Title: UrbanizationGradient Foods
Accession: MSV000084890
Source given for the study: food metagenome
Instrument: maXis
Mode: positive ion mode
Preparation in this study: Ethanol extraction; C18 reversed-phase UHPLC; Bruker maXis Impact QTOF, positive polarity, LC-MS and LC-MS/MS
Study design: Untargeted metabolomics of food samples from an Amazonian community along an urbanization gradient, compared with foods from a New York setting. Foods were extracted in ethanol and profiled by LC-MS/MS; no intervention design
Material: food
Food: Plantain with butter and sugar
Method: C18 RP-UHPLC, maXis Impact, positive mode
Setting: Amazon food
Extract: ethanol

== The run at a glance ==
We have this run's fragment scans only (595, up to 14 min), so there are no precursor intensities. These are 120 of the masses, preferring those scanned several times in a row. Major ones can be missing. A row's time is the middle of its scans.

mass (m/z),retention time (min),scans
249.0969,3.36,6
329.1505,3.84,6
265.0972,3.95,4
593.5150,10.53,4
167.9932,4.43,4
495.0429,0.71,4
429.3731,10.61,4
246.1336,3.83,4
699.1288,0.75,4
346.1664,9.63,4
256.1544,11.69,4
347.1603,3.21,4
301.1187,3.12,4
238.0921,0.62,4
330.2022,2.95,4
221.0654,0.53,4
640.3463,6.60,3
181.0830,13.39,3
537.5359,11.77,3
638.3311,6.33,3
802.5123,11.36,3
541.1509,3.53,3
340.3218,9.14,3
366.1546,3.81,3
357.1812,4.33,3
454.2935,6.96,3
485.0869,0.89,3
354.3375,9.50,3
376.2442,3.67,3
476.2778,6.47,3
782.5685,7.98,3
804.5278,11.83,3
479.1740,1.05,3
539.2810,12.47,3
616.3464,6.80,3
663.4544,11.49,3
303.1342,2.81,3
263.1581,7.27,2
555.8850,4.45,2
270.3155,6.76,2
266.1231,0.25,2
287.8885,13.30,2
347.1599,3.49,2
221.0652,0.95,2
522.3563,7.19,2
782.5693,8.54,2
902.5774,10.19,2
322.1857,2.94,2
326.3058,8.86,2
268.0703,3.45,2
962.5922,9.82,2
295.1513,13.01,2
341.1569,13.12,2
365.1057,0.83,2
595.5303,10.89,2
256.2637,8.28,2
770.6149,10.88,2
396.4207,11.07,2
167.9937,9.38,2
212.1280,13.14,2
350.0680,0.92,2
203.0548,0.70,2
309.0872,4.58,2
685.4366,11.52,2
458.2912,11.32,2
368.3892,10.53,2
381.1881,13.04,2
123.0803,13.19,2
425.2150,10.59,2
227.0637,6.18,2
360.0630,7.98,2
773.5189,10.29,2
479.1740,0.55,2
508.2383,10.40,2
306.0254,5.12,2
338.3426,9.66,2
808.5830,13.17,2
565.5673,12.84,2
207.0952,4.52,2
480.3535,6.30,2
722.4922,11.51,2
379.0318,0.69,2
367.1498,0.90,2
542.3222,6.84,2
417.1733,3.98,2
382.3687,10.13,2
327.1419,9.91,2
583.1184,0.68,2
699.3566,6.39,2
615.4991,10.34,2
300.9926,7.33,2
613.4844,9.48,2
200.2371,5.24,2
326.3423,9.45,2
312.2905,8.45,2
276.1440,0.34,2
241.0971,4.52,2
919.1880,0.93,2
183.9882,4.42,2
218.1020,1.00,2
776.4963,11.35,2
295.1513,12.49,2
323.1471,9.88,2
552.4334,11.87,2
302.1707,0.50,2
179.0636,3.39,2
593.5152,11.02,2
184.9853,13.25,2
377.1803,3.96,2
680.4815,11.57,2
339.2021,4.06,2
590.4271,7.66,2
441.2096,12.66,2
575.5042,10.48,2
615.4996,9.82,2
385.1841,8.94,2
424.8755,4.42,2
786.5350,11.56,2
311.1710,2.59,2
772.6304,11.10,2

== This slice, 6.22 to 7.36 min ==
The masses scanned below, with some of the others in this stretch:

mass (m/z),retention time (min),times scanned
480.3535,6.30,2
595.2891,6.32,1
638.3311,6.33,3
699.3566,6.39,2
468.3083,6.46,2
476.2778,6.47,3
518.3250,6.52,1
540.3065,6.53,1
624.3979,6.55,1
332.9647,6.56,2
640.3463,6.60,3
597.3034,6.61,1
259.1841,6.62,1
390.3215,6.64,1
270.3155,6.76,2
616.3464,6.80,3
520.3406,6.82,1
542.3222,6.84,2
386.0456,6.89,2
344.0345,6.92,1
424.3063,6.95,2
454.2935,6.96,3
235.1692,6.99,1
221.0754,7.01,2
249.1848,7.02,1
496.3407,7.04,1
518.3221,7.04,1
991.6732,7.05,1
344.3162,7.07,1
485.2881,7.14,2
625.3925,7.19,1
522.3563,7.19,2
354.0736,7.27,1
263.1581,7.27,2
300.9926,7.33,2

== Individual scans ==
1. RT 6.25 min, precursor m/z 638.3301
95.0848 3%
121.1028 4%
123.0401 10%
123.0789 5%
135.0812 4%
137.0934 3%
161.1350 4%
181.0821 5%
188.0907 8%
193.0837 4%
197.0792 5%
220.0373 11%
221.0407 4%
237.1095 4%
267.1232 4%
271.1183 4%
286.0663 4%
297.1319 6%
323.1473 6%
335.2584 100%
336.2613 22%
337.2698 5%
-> Tentatively Hexosyl LPE 18:3, CCC=CCC=CCC=CCCCCCCCC(=O)OC(CO)COP(=O)(O)OCCNC1OC(CO)C(O)C(O)C1O or a related isomer (C29H52NO12P, [M+H]+). Class: Glycerophospholipids. This scan alone may not settle the call.
Structure candidates for C29H52NO12P [M+H]+, most likely first: Hexosyl LPE 18:3, CCC=CCC=CCC=CCCCCCCCC(=O)OC(CO)COP(=O)(O)OCCNC1OC(CO)C(O)C(O)C1O: 0.15 | CCC=CCC=CCC=CCCCCCCCC(=O)OCC(O)COP(=O)(O)OCCNCC1(O)OCC(O)C(O)C1O (in silico): 0.06 | CCC=CCC=CCC=CCCCCCCCC(=O)OC(CO)COP(=O)(O)OCCNCC1(O)OCC(O)C(O)C1O (in silico): 0.03 | not listed: 0.76

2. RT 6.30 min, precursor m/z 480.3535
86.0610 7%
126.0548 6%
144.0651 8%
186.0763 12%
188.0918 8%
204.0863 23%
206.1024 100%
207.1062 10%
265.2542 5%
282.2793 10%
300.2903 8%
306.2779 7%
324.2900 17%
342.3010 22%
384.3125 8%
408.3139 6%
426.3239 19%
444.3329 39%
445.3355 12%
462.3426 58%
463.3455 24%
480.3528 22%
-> Peaks explained: 462.3426 C24H48NO7+, 444.3329 C24H46NO6+, 206.1024 C8H16NO5+, 204.0863 C8H14NO5+. C24H50NO8+; most likely C24H49NO8 as [M+H]+. No structure assigned.

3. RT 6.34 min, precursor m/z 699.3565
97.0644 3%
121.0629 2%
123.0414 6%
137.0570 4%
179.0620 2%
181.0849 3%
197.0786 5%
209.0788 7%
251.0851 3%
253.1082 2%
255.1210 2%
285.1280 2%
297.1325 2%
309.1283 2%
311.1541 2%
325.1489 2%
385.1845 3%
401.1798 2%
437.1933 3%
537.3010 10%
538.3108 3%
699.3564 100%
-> Assigned product ions: 537.3010 C27H46NaO9+, 209.0788 C9H14NaO4+, 197.0786 C8H14NaO4+. Tentative composition C33H56NaO14+.

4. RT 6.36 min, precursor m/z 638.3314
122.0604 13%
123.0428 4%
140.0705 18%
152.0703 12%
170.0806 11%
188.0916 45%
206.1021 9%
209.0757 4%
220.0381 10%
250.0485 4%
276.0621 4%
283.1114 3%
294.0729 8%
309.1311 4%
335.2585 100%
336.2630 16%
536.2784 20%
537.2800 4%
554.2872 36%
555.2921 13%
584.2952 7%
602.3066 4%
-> Fragments: 554.2872 C28H45NO8P+, 536.2784 C28H43NO7P+, 335.2585 C21H35O3+, 188.0916 C8H14NO4+, 140.0705 C7H10NO2+, 122.0604 C7H8NO+. Tentatively Hexosyl LPE 18:3, CCC=CCC=CCC=CCCCCCCCC(=O)OC(CO)COP(=O)(O)OCCNC1OC(CO)C(O)C(O)C1O or a related isomer (C29H52NO12P, [M+H]+). Class: Glycerophospholipids.
Structure candidates for C29H52NO12P [M+H]+, most likely first: Hexosyl LPE 18:3, CCC=CCC=CCC=CCCCCCCCC(=O)OC(CO)COP(=O)(O)OCCNC1OC(CO)C(O)C(O)C1O: 0.19 | CCC=CCC=CCC=CCCCCCCCC(=O)OCC(O)COP(=O)(O)OCCNCC1(O)OCC(O)C(O)C1O (in silico): 0.07 | CCC=CCC=CCC=CCCCCCCCC(=O)OC(CO)COP(=O)(O)OCCNCC1(O)OCC(O)C(O)C1O (in silico): 0.04 | not listed: 0.70

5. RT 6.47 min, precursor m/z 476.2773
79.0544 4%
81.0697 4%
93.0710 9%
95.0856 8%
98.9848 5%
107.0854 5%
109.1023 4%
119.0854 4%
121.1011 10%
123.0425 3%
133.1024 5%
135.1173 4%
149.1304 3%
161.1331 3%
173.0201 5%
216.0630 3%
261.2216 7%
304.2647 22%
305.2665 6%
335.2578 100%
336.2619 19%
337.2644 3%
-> Peaks explained: 335.2578 C21H35O3+, 304.2647 C20H34NO+, 261.2216 C18H29O+, 121.1011 C9H13+, 98.9848 H4O4P+, 95.0856 C7H11+. lysophosphatidylethanolamine; LPE 18:3; C23H42NO7P; [M+H]+. The chain is known only by its carbons and double bonds.

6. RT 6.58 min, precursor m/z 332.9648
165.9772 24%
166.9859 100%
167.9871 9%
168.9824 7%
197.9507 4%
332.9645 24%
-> Reads as inorganic or metal-containing ion. This scan alone may not settle the call.

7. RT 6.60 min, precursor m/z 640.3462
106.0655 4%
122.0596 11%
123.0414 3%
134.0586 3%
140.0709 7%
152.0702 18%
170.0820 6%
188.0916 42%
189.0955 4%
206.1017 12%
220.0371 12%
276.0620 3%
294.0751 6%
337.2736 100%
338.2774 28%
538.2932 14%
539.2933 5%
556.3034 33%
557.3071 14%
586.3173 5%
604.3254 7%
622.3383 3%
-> Fragments: 556.3034 C28H47NO8P+, 337.2736 C21H37O3+, 188.0916 C8H14NO4+, 152.0702 C8H10NO2+. C29H55NO12P+; most likely C29H54NO12P as [M+H]+. No structure assigned. Class: Glycerophospholipids.
Structure candidates for C29H54NO12P [M+H]+, most likely first: CCCCCC=CCC=CCCCCCCCC(=O)OCC(O)COP(=O)(O)OCCNCC1(O)OCC(O)C(O)C1O: 0.44 | CCCCCC=CCC=CCCCCCCCC(=O)OC(CO)COP(=O)(O)OCCNCC1(O)OCC(O)C(O)C1O: 0.27 | Hexosyl LPE 18:2, CCCCCC=CCC=CCCCCCCCC(=O)OC(CO)COP(=O)(O)OCCNC1OC(CO)C(O)C(O)C1O: 0.06 | not listed: 0.23

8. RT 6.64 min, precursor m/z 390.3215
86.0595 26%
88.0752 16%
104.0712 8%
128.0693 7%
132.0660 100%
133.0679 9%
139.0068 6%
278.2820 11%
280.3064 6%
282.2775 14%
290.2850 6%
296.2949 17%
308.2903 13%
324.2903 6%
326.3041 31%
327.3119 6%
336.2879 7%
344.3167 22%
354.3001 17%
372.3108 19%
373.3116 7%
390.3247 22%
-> Fragment formulas: 344.3167 C20H42NO3+, 326.3041 C20H40NO2+, 132.0660 C5H10NO3+, 86.0595 C4H8NO+. C21H44NO5+; most likely C21H43NO5 as [M+H]+. No structure assigned.
Structure candidates for C21H43NO5 [M+H]+, most likely first: CCCCCCCCCCCCCCC(O)C(O)C(CO)NC(C)C(=O)O (in silico): 0.18 | not listed: 0.82

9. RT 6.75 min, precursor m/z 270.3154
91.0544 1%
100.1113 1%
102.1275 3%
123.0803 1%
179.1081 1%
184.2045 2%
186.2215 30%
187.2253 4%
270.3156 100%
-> Fragments: 186.2215 C12H28N+, 102.1275 C6H16N+. Composition C18H40N+; not identified further. Class: Organonitrogen compounds.

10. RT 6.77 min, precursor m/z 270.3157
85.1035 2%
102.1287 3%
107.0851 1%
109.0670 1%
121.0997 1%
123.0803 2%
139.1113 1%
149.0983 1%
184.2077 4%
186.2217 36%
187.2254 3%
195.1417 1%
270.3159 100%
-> Composition C18H40N+; not identified further. Class: Organonitrogen compounds. This scan alone may not settle the call.

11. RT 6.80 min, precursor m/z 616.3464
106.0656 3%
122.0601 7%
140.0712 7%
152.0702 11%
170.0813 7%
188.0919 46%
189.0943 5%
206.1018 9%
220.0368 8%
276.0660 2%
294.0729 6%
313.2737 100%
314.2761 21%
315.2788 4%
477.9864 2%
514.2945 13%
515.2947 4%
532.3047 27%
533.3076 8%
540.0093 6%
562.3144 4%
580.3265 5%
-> Peaks explained: 532.3047 C26H47NO8P+, 514.2945 C26H45NO7P+, 313.2737 C19H37O3+, 206.1018 C8H16NO5+, 188.0919 C8H14NO4+, 152.0702 C8H10NO2+. C27H55NO12P+; most likely C27H54NO12P as [M+H]+. No structure assigned. Class: Glycerophospholipids.
Structure candidates for C27H54NO12P [M+H]+, most likely first: CCCCCCCCCCCCCCCC(=O)OCC(O)COP(=O)(O)OCCNCC1(O)OCC(O)C(O)C1O: 0.41 | CCCCCCCCCCCCCCCC(=O)OC(CO)COP(=O)(O)OCCNCC1(O)OCC(O)C(O)C1O: 0.13 | not listed: 0.46

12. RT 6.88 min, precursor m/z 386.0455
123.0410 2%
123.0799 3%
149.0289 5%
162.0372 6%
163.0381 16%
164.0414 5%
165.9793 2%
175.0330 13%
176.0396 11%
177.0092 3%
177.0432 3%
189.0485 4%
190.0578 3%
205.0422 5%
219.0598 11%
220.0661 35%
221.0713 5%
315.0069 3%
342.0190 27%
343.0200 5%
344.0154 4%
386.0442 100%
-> Peaks explained: 342.0190 C16H12N3S3+, 219.0598 C11H11N2OS+, 175.0330 C9H7N2S+, 162.0372 C9H8NS+. C18H16N3OS3+; most likely C18H15N3OS3 as [M+H]+. No structure assigned. Class: Benzothiazoles.
Structure candidates for C18H15N3OS3 [M+H]+, most likely first: c1ccc2sc(Sc3ccc4nc(N5CCOCC5)sc4c3)nc2c1 (in silico): 0.11 | c1ccc2sc(Sc3cc4c(N5CCOCC5)nccc4s3)nc2c1 (in silico): 0.03 | not listed: 0.86

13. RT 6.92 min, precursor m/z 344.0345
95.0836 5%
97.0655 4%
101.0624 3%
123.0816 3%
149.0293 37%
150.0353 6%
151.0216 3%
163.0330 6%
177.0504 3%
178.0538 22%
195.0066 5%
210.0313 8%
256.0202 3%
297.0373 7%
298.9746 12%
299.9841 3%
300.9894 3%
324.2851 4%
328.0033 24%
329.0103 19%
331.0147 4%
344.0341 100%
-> Fragment formulas: 328.0033 C15H10N3S3+, 163.0330 C8H7N2S+. C16H14N3S3+; most likely C16H13N3S3 as [M+H]+. No structure assigned.
Structure candidates for C16H13N3S3 [M+H]+, most likely first: CN(C)c1nc2ccc(Sc3nc4ccccc4s3)cc2s1 (in silico): 0.14 | CN(C)c1ccc2nc(Sc3nc4ccccc4s3)sc2c1 (in silico): 0.04 | not listed: 0.82

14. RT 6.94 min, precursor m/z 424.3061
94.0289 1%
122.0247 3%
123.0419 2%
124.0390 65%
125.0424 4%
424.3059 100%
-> Tentative composition C24H42NO5+. This scan alone may not settle the call.

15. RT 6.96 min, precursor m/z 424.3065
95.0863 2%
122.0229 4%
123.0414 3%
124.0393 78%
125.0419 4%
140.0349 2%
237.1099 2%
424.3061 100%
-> Peaks explained: 124.0393 C6H6NO2+, 122.0229 C6H4NO2+. Composition C24H42NO5+; not identified further.

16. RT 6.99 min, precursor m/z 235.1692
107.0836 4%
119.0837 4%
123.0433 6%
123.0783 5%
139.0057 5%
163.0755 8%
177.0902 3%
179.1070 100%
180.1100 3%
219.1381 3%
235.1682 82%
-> Assigned ions: 179.1070 C11H15O2+, 163.0755 C10H11O2+. Likely 3,5-Ditert-butyl-4-hydroxybenzaldehyde, CC(C)(C)c1cc(C=O)cc(C(C)(C)C)c1O (C15H22O2, [M+H]+).
Structure candidates for C15H22O2 [M+H]+, most likely first: 3,5-Ditert-butyl-4-hydroxybenzaldehyde, CC(C)(C)c1cc(C=O)cc(C(C)(C)C)c1O: 0.89 | 3,5-Di-tert-butylsalicylaldehyde, CC(C)(C)c1cc(C=O)c(O)c(C(C)(C)C)c1: 0.05 | not listed: 0.06

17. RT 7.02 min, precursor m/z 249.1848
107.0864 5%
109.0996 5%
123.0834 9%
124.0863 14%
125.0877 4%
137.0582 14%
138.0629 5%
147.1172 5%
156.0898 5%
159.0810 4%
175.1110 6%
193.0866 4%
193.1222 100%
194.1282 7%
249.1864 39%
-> Ranked ion formulas (unconfirmed): C16H25O2+ 0.49. Losses from the precursor: C4H8 to 193.1222.

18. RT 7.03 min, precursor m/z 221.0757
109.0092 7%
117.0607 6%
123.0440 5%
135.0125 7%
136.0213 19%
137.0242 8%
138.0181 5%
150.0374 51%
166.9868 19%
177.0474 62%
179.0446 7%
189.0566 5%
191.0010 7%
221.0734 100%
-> Tentative composition C11H13N2OS+. The call may need more than this one scan.
Structure candidates for C11H12N2OS [M+H]+, most likely first: 2-(4-Morpholinyl)benzothiazole, c1ccc2sc(N3CCOCC3)nc2c1: 0.25 | not listed: 0.75

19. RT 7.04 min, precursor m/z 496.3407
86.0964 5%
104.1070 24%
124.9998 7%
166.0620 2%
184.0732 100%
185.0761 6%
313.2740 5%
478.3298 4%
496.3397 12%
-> Fragments: 478.3298 C24H49NO6P+, 313.2740 C19H37O3+, 184.0732 C5H15NO4P+, 124.9998 C2H6O4P+, 104.1070 C5H14NO+, 86.0964 C5H12N+. lysophosphatidylcholine; LPC 16:0; C24H50NO7P; [M+H]+. The spectrum gives chain length, not branching or attachment site.

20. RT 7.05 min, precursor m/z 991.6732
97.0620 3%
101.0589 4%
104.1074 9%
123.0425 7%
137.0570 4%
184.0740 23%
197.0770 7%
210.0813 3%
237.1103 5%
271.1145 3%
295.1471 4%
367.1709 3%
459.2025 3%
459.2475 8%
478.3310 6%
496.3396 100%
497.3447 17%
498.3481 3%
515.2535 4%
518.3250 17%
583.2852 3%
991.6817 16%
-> Comes out with scan 19, and together they fit one molecule, C24H50NO7P, as [M+H]+ there and [2M+H]+ here. That would make the ion C48H101N2O14P2+.

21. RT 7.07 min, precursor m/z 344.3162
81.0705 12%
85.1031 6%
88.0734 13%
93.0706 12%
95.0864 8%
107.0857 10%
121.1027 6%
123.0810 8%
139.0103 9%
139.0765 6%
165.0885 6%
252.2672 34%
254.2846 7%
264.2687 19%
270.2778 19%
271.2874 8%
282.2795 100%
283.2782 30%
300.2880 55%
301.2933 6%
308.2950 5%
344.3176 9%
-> Fragments: 282.2795 C18H36NO+, 270.2778 C17H36NO+, 264.2687 C18H34N+, 252.2672 C17H34N+, 93.0706 C7H9+, 81.0705 C6H9+. C20H42NO3+; most likely C20H41NO3 as [M+H]+. No structure assigned.

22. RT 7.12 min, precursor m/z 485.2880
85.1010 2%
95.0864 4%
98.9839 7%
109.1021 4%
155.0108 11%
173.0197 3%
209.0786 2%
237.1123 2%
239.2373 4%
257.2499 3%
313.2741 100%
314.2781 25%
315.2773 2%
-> Peaks explained: 313.2741 C19H37O3+, 239.2373 C16H31O+, 155.0108 C3H8O5P+, 109.1021 C8H13+. LPG 16:0, C22H45O9P, [M+H]+ (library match). Compound class: lysophosphatidylglycerol.

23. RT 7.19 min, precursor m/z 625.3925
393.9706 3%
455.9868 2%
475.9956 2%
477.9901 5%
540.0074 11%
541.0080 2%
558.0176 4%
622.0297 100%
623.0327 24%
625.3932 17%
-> Tentative composition C34H57O10+. The call may need more than this one scan. Some main peaks are unassigned, so the spectrum may be mixed.

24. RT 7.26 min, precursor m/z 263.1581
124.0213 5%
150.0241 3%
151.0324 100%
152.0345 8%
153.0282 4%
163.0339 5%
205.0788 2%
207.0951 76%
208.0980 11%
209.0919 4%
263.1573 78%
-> Fragments: 207.0951 C11H15N2S+, 151.0324 C7H7N2S+, 124.0213 C6H6NS+. [M+H]+ of C15H22N2S; best candidate, uncertain: N,N-dibutyl-1,3-benzothiazol-2-amine, CCCCN(CCCC)c1nc2ccccc2s1. Class: Benzothiazoles.
Structure candidates for C15H22N2S [M+H]+, most likely first: N,N-dibutyl-1,3-benzothiazol-2-amine, CCCCN(CCCC)c1nc2ccccc2s1: 0.52 | N,N-bis(2-methylpropyl)-1,3-benzothiazol-2-amine, CC(C)CN(CC(C)C)c1nc2ccccc2s1: 0.04 | not listed: 0.44

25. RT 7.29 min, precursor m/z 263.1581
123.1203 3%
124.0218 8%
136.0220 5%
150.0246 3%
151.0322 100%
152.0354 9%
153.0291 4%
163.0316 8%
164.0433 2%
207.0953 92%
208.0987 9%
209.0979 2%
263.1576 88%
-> Peaks explained: 207.0953 C11H15N2S+, 163.0316 C8H7N2S+, 151.0322 C7H7N2S+, 124.0218 C6H6NS+. [M+H]+ of C15H22N2S; best candidate, uncertain: N,N-dibutyl-1,3-benzothiazol-2-amine, CCCCN(CCCC)c1nc2ccccc2s1. Class: Benzothiazoles.
Structure candidates for C15H22N2S [M+H]+, most likely first: N,N-dibutyl-1,3-benzothiazol-2-amine, CCCCN(CCCC)c1nc2ccccc2s1: 0.52 | N,N-bis(2-methylpropyl)-1,3-benzothiazol-2-amine, CC(C)CN(CC(C)C)c1nc2ccccc2s1: 0.04 | not listed: 0.44

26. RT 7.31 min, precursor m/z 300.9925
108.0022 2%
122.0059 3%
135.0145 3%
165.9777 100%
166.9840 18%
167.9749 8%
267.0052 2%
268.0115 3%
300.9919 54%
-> C14H9N2S3+; most likely C14H8N2S3 as [M+H]+. No structure assigned.
Structure candidates for C14H8N2S3 [M+H]+, most likely first: 2-(1,3-benzothiazol-2-ylsulfanyl)-1,3-benzothiazole, c1ccc2sc(Sc3nc4ccccc4s3)nc2c1: 0.35 | 1-isothiocyanato-4-(4-isothiocyanatophenyl)sulfanylbenzene, S=C=Nc1ccc(Sc2ccc(N=C=S)cc2)cc1: 0.06 | not listed: 0.59

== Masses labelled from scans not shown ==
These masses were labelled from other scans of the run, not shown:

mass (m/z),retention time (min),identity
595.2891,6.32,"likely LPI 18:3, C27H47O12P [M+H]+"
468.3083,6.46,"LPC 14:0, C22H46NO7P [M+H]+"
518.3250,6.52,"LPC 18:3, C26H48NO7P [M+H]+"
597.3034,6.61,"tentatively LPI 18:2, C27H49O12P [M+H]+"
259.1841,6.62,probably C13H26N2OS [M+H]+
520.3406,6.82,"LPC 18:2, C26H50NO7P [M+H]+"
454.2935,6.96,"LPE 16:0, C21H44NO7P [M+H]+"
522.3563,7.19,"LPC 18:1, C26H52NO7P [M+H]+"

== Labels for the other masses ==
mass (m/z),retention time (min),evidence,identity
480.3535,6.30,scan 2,probably C24H49NO8 [M+H]+
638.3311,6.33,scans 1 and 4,"tentatively Hexosyl LPE 18:3 or an isomer, C29H52NO12P [M+H]+"
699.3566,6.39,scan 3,tentatively C33H56NaO14+
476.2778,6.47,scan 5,"LPE 18:3, C23H42NO7P [M+H]+"
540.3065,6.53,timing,probably [M+Na]+ of the molecule that gives 518.3250 (LPC 18:3)
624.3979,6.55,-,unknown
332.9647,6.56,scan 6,probably an inorganic or metal-containing ion
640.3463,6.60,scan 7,probably C29H54NO12P [M+H]+
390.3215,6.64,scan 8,probably C21H43NO5 [M+H]+
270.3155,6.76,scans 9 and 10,C18H40N+
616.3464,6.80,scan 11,probably C27H54NO12P [M+H]+
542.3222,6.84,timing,probably [M+Na]+ of the molecule that gives 520.3406 (LPC 18:2)
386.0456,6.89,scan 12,probably C18H15N3OS3 [M+H]+
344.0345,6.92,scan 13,probably C16H13N3S3 [M+H]+
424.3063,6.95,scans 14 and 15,tentatively C24H42NO5+
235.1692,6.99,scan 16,"likely 3,5-Ditert-butyl-4-hydroxybenzaldehyde, C15H22O2 [M+H]+, usually a lab contaminant"
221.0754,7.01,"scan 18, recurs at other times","tentatively C11H13N2OS+ (perhaps background, or a peak's tail)"
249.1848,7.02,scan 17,unknown
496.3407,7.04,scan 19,"LPC 16:0, C24H50NO7P [M+H]+"
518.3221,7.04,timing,probably [M+Na]+ of the molecule that gives 496.3407 (LPC 16:0)
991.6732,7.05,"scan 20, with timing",probably [2M+H]+ of the molecule that gives 496.3407 (LPC 16:0)
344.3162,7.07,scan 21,probably C20H41NO3 [M+H]+
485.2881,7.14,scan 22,"putatively LPG 16:0, C22H45O9P [M+H]+"
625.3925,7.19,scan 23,tentatively C34H57O10+ (the spectrum may be mixed)
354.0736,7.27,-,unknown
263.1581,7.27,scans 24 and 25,"tentatively N,N-dibutyl-1,3-benzothiazol-2-amine, C15H22N2S [M+H]+, usually a lab contaminant"
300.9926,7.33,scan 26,probably C14H8N2S3 [M+H]+

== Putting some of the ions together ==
- At 6.52 min, 2 masses probably come from one molecule, LPC 18:3 (C26H48NO7P): 518.3250 [M+H]+ and 540.3065 [M+Na]+.
- At 6.82 min, 2 masses probably come from one molecule, LPC 18:2 (C26H50NO7P): 520.3406 [M+H]+ and 542.3222 [M+Na]+.
- At 7.04 min, 3 masses probably come from one molecule, LPC 16:0 (C24H50NO7P): 496.3407 [M+H]+, 518.3221 [M+Na]+ and 991.6732 [2M+H]+.